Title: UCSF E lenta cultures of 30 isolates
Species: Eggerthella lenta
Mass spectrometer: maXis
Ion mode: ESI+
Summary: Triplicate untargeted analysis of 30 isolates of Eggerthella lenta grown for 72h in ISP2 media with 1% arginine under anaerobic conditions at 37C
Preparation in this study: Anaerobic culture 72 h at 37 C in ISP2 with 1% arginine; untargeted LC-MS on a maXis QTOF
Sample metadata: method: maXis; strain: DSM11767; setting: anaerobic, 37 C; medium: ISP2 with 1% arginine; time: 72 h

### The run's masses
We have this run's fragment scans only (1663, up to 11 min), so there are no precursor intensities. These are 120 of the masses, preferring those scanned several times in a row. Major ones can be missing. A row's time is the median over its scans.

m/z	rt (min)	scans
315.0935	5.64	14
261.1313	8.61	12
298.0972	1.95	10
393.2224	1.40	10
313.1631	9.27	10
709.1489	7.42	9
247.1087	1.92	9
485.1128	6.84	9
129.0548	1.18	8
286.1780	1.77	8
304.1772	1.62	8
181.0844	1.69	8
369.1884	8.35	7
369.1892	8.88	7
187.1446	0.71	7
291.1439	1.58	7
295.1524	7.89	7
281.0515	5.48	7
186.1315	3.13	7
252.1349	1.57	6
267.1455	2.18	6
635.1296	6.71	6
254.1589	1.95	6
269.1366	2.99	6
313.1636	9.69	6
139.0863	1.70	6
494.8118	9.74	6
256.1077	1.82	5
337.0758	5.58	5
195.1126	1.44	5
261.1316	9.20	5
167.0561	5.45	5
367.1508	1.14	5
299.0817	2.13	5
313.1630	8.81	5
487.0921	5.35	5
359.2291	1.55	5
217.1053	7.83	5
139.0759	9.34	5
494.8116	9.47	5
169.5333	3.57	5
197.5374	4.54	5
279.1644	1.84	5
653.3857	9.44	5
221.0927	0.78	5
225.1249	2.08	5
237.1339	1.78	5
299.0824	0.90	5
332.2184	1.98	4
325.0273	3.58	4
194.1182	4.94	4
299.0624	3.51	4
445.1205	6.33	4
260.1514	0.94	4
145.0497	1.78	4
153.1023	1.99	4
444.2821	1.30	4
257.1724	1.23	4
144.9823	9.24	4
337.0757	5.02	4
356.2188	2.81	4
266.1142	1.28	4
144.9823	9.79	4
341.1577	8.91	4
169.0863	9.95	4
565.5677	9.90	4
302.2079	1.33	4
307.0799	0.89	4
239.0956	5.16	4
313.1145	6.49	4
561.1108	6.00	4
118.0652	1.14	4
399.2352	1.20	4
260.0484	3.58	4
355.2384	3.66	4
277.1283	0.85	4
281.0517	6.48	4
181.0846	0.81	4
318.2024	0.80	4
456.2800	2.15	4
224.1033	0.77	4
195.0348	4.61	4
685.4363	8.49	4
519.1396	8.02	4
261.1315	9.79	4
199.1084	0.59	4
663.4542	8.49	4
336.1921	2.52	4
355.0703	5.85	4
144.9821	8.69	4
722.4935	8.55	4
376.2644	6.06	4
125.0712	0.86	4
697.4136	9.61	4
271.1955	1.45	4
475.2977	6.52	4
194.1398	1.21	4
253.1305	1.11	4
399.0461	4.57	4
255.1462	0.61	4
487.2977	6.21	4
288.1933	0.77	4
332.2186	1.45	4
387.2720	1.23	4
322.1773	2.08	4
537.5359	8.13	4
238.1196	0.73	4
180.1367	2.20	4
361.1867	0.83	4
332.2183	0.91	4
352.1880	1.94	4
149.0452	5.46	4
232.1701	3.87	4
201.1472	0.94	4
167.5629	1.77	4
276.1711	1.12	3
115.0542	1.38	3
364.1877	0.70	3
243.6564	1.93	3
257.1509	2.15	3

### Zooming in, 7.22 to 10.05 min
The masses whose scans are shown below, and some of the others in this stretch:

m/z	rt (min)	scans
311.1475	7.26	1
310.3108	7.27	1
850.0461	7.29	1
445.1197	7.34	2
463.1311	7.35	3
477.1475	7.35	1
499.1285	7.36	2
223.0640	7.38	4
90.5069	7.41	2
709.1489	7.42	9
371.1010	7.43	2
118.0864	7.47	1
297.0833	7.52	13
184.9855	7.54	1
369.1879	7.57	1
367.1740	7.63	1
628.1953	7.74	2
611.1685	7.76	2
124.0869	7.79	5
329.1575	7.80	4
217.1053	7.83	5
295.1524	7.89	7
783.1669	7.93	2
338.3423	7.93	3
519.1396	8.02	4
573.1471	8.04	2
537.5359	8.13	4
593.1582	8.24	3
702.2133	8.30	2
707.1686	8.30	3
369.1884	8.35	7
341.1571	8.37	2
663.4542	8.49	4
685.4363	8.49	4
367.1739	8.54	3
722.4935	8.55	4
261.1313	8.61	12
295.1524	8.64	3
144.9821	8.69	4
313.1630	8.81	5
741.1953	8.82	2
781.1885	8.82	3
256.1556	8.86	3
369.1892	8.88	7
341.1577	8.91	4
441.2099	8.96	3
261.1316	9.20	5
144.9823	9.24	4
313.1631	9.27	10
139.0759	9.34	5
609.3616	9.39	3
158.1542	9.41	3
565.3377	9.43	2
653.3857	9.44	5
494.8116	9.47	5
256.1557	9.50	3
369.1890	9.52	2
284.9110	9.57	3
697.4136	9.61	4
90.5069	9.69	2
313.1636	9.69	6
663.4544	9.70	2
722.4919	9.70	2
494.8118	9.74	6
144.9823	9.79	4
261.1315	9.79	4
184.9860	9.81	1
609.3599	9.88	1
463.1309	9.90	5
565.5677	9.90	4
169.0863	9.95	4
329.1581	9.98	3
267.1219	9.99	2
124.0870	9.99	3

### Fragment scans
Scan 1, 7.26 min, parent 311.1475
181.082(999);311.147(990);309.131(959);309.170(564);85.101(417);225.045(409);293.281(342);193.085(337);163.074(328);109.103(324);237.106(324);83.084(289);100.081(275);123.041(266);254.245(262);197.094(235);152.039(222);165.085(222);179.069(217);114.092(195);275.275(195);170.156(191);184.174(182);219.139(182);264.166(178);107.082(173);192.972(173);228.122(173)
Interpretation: Best ion formula, uncertain: C14H24NaO6+. The call may need more than this one scan.

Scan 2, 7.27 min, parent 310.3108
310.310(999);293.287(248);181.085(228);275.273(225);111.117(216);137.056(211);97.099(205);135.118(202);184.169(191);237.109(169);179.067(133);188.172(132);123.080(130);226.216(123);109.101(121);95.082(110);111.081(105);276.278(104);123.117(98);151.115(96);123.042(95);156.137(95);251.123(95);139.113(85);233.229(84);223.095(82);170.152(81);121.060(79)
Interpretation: Losses from the precursor: H2O + NH3 to 275.273. Fragment formulas: 275.273 C20H35+, 226.216 C14H28NO+, 184.169 C11H22NO+, 123.080 C8H11O+, 111.117 C8H15+, 109.101 C8H13+. Best ion formula, uncertain: C20H40NO+.

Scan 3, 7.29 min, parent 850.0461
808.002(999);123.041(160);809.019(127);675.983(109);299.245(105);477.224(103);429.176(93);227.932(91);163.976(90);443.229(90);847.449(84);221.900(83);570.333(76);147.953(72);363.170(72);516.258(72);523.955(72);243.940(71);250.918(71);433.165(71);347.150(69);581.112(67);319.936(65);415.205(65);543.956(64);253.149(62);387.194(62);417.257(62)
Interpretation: Losses from the precursor: C3H6 to 808.002.

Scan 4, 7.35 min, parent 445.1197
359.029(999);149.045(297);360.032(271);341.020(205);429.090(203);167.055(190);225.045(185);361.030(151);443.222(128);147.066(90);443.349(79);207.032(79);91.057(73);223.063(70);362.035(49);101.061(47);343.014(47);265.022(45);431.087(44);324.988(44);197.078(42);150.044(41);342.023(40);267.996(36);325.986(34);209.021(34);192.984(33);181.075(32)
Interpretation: Likely siloxane background ion. Confidence 0.56.

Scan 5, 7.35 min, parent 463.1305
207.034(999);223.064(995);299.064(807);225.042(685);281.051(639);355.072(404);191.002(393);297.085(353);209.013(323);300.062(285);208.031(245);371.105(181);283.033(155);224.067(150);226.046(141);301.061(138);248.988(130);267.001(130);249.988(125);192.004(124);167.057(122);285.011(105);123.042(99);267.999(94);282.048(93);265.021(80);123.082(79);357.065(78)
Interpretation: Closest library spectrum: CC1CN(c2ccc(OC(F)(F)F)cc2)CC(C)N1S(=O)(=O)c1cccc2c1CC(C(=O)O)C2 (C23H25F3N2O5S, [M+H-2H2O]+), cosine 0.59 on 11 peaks; too weak to name it.

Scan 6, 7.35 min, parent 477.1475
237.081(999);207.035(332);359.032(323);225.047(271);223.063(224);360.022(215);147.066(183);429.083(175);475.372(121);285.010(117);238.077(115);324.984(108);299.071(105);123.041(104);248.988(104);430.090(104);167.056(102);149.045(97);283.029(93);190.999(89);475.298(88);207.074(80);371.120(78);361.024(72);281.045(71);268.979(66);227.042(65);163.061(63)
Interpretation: Likely siloxane background ion. Confidence 0.95.

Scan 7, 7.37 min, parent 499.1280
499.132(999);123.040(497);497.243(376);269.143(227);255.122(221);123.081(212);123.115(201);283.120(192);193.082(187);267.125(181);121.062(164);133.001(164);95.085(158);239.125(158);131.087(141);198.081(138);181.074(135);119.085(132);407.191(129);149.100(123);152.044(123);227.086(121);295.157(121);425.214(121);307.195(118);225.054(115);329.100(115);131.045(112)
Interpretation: Low-mass fragments fit 131.087 C10H11+, 95.085 C7H11+.

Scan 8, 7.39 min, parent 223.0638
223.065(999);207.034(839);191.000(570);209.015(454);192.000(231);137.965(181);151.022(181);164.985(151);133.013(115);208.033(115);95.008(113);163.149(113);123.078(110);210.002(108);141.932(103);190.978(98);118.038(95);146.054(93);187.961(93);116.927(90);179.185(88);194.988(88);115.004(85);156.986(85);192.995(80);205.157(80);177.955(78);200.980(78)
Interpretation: Unassigned.

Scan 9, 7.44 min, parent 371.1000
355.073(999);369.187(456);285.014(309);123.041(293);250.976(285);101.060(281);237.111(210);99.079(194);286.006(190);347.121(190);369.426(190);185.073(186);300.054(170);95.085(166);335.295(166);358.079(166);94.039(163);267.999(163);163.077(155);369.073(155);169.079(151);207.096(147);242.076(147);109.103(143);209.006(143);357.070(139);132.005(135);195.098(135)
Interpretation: Best ion formula, uncertain: C20H14F3N2O2+. Another ion of the same compound would help confirm this. Some main peaks are unassigned, so the spectrum may be mixed.

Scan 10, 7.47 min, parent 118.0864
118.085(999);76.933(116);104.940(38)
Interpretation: Ion formula C5H12NO2+; adduct and structure open. This scan alone may not settle the call.

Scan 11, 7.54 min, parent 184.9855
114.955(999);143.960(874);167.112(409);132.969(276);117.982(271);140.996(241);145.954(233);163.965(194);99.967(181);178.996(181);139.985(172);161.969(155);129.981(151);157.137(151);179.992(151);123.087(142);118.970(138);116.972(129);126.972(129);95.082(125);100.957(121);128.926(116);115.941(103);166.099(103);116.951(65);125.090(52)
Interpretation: Likely inorganic or metal-containing ion. Confidence 0.65.

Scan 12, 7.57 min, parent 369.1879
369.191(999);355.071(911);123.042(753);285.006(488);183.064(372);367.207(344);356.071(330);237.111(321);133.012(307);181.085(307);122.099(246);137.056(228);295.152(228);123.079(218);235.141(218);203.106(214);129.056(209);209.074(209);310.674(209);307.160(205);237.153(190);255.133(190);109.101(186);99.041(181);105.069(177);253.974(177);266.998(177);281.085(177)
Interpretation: Low-mass fragments fit 129.056 C6H9O3+, 109.101 C8H13+.

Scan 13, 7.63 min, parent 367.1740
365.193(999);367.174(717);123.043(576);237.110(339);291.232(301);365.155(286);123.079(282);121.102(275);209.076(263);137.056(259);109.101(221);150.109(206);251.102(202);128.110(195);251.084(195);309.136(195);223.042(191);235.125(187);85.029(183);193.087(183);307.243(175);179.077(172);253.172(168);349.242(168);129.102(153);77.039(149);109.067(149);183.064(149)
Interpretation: Low-mass fragments fit 121.102 C9H13+, 109.101 C8H13+, 85.029 C4H5O2+, 77.039 C6H5+.

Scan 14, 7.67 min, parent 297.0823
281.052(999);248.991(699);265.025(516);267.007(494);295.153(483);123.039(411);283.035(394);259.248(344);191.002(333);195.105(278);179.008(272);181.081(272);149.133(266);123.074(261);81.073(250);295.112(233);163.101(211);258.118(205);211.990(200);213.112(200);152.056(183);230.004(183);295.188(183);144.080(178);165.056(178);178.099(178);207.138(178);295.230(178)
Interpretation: Unassigned.

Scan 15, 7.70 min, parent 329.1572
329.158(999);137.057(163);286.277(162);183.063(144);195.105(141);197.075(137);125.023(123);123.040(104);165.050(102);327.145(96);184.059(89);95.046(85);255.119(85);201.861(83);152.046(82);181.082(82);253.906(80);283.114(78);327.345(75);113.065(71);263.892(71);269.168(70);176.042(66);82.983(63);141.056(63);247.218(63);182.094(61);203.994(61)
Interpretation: Losses from the precursor: C2H6O to 283.114. Best ion formula, uncertain: C14H26NaO7+. Another ion of the same compound would help confirm this.

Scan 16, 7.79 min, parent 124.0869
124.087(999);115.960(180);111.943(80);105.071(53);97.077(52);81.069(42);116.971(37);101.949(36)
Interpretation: Best ion formula, uncertain: C6H10N3+. This scan alone may not settle the call.

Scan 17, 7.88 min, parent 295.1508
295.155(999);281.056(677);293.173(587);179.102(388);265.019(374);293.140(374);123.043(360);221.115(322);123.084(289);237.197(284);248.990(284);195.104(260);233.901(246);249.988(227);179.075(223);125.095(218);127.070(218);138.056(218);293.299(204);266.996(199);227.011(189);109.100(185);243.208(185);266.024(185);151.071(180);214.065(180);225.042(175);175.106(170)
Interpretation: No annotation.

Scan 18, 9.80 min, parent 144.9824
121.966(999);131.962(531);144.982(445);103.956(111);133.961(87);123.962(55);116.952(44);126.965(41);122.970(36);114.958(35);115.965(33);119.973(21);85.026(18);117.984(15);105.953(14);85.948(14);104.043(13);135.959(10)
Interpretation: Likely inorganic or metal-containing ion. Confidence 0.80.

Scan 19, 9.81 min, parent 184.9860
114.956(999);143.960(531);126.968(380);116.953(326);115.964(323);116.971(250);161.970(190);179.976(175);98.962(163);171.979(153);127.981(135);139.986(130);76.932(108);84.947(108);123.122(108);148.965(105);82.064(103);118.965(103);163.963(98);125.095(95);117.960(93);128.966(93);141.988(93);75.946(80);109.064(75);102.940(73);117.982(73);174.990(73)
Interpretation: Likely inorganic or metal-containing ion. Confidence 0.65.

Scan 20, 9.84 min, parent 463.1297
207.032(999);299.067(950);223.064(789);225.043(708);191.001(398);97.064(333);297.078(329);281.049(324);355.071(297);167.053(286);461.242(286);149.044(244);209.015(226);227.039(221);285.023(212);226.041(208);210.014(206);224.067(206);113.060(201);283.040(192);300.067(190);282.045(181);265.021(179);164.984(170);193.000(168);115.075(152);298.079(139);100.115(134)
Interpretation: Low-mass fragments fit 113.060 C6H9O2+. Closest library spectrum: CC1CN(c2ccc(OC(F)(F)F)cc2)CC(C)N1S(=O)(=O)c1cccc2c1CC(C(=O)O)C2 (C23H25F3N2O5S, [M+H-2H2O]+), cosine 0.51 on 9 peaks; too weak to name it.

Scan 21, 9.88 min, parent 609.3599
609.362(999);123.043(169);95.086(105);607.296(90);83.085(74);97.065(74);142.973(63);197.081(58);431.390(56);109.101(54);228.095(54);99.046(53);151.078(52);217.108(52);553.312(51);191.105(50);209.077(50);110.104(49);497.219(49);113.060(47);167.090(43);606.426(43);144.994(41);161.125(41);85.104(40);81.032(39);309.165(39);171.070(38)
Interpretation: Low-mass fragments fit 109.101 C8H13+, 95.086 C7H11+, 83.085 C6H11+.

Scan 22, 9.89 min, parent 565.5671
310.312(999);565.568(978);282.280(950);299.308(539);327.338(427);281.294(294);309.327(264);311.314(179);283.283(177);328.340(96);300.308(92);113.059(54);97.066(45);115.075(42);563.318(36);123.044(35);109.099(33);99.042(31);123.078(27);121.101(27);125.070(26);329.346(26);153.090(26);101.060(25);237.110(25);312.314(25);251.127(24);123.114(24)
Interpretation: Fragment formulas: 310.312 C20H40NO+, 282.280 C18H36NO+. [M+H]+ of C36H72N2O2; probably N-[2-(hexadecanoylamino)ethyl]octadecanamide, CCCCCCCCCCCCCCCCCC(=O)NCCNC(=O)CCCCCCCCCCCCCCC or a near isomer. Confidence 0.72.

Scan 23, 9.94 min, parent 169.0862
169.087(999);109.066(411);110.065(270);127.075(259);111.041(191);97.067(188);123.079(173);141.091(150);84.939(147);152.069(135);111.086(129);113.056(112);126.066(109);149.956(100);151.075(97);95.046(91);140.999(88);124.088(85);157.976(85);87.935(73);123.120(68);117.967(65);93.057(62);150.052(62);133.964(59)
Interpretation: Losses from the precursor: H2O to 151.075, CO to 141.091, C2H2O to 127.075, C2H4O2 to 109.066. Assigned ions: 151.075 C9H11O2+, 141.091 C8H13O2+, 127.075 C7H11O2+, 109.066 C7H9O+. Ion formula C9H13O3+; adduct and structure open.

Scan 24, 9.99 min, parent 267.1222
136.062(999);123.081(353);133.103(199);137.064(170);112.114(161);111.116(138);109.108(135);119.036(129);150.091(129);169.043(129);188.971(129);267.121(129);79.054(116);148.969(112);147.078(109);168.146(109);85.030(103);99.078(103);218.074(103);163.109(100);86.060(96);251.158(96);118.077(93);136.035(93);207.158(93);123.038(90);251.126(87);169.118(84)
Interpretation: Best ion formula, uncertain: C10H15N6O3+. This scan alone may not settle the call. Confidence 0.75.

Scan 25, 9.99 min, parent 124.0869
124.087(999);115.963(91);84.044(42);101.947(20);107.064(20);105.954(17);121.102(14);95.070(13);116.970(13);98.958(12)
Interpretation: Ion formula C6H10N3+; adduct and structure open. This scan alone may not settle the call.

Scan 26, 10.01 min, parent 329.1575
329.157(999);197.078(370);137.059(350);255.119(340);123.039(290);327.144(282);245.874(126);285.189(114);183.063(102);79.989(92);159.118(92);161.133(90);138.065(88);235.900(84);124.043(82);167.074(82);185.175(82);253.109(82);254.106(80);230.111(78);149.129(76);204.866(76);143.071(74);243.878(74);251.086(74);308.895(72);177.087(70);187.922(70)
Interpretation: Low-mass fragments fit 161.133 C12H17+, 159.118 C12H15+, 149.129 C6H17N2O2+, 143.071 C7H11O3+.

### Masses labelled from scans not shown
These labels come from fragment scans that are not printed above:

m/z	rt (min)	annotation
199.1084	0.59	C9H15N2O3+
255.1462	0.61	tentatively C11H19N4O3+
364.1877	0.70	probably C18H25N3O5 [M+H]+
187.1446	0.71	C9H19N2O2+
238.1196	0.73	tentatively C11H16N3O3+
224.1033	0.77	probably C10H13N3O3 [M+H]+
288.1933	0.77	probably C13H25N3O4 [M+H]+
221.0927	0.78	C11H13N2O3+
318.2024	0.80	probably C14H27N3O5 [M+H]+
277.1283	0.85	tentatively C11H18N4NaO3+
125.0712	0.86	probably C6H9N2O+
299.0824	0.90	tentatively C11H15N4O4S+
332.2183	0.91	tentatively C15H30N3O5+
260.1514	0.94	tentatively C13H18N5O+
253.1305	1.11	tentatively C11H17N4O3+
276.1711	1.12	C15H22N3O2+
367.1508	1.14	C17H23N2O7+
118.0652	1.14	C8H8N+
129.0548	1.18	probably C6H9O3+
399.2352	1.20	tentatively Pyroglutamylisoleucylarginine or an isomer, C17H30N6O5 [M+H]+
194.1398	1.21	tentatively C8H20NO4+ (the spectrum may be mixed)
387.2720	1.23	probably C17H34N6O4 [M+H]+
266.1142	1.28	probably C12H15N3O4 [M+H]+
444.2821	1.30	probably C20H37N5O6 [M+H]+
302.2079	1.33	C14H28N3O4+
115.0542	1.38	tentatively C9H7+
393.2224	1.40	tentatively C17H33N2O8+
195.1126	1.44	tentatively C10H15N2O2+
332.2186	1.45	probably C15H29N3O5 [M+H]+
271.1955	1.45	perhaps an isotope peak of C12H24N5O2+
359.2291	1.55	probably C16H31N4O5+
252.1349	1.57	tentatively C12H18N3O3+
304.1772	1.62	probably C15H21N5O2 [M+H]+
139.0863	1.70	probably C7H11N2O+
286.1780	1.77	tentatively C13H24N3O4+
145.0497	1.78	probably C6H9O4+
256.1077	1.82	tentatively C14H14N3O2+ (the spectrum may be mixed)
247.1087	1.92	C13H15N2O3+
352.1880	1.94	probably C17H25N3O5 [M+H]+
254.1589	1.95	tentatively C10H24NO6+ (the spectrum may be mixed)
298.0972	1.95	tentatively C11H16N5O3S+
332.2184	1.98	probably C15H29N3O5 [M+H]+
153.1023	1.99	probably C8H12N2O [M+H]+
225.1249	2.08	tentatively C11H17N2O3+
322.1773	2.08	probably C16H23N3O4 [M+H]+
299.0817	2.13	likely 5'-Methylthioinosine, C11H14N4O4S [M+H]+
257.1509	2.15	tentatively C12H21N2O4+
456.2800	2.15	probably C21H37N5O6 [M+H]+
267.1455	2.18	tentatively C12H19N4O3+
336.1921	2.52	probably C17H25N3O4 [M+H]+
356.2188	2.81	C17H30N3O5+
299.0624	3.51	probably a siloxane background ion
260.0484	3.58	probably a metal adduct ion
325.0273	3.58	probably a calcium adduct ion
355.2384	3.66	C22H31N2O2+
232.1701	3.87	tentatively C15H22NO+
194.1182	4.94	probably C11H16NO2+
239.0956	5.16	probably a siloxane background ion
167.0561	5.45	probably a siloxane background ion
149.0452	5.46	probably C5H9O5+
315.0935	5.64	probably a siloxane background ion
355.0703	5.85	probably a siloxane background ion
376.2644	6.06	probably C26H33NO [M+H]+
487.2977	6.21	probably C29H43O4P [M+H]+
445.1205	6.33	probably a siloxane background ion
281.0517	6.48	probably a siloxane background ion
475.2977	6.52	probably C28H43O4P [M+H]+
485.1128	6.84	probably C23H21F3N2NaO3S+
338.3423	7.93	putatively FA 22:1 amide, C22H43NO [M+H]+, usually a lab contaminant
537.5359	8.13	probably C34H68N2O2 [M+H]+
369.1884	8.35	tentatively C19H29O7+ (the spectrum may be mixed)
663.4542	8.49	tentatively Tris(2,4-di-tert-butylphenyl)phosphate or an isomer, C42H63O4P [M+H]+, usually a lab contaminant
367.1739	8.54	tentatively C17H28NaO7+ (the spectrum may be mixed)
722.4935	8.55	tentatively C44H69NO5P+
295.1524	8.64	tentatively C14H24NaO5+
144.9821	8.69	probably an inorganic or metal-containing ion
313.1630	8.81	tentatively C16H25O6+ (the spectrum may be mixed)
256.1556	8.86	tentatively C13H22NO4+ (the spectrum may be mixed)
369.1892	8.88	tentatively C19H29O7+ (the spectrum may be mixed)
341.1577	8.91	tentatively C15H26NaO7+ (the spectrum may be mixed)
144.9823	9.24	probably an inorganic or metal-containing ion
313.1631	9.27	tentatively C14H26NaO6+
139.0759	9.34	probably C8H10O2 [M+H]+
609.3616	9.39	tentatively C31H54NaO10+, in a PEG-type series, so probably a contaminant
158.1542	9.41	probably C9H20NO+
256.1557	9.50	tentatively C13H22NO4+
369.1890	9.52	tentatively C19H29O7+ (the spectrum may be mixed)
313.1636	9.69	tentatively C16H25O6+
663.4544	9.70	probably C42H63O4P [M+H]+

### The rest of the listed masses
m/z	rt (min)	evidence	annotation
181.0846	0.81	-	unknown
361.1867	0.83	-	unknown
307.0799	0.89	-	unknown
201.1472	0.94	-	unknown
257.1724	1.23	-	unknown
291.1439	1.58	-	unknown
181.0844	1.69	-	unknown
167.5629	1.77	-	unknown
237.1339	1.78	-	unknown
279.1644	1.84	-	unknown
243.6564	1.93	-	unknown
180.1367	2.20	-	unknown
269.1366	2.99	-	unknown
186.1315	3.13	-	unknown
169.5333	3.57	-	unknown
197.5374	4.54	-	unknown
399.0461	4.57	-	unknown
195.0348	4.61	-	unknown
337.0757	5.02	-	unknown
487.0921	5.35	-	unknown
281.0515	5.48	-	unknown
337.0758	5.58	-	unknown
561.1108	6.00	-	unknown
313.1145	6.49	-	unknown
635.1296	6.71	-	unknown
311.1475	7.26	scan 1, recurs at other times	tentatively C14H24NaO6+ (perhaps background, or a peak's tail)
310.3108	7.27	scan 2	tentatively C20H40NO+
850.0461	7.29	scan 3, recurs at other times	unknown (perhaps background, or a peak's tail)
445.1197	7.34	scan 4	probably a siloxane background ion
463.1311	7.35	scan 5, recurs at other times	unknown (perhaps background, or a peak's tail)
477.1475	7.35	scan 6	probably a siloxane background ion
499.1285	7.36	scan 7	unknown
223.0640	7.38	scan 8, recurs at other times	unknown (perhaps background, or a peak's tail)
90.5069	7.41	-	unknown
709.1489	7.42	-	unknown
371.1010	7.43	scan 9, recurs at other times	tentatively C20H14F3N2O2+ (the spectrum may be mixed) (perhaps background, or a peak's tail)
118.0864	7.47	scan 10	probably C5H12NO2+
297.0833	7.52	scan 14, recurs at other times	unknown (perhaps background, or a peak's tail)
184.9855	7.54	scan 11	probably an inorganic or metal-containing ion
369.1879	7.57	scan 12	unknown
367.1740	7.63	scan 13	unknown
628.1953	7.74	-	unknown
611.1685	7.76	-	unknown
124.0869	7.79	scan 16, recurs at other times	tentatively C6H10N3+ (perhaps background, or a peak's tail)
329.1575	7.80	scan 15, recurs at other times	tentatively C14H26NaO7+ (perhaps background, or a peak's tail)
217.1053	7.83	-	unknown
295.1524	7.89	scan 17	unknown
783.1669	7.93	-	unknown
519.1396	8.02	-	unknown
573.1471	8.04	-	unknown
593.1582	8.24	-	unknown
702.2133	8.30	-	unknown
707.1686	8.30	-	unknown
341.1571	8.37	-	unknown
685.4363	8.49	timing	probably [M+Na]+ of the molecule that gives 663.4542 (tentatively Tris(2,4-di-tert-butylphenyl)phosphate or an isomer), usually a lab contaminant
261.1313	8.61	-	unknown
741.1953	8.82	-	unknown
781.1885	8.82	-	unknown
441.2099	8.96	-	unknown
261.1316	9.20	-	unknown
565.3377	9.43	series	probably a PEG-type polymer or detergent, in a series 44.026 Da apart in neutral mass
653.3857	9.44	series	probably a PEG-type polymer or detergent, in a series 44.026 Da apart in neutral mass
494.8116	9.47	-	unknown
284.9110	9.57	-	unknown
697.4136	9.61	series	probably a PEG-type polymer or detergent, in a series 44.026 Da apart in neutral mass
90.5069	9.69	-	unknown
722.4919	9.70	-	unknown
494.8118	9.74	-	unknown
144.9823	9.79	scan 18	probably an inorganic or metal-containing ion
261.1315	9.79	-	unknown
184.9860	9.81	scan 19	probably an inorganic or metal-containing ion
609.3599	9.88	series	probably a PEG-type polymer or detergent, in a series 44.026 Da apart in neutral mass
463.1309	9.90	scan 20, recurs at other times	unknown (perhaps background, or a peak's tail)
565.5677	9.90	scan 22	likely N-[2-(hexadecanoylamino)ethyl]octadecanamide or an isomer, C36H72N2O2 [M+H]+, usually a lab contaminant
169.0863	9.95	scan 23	probably C9H13O3+
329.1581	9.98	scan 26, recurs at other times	unknown (perhaps background, or a peak's tail)
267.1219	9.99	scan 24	tentatively C10H15N6O3+
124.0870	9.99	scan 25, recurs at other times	probably C6H10N3+ (perhaps background, or a peak's tail)

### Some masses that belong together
- At 8.49 min, 2 masses probably come from one molecule, tentatively Tris(2,4-di-tert-butylphenyl)phosphate or an isomer (C42H63O4P), usually a lab contaminant: 663.4542 [M+H]+ and 685.4363 [M+Na]+.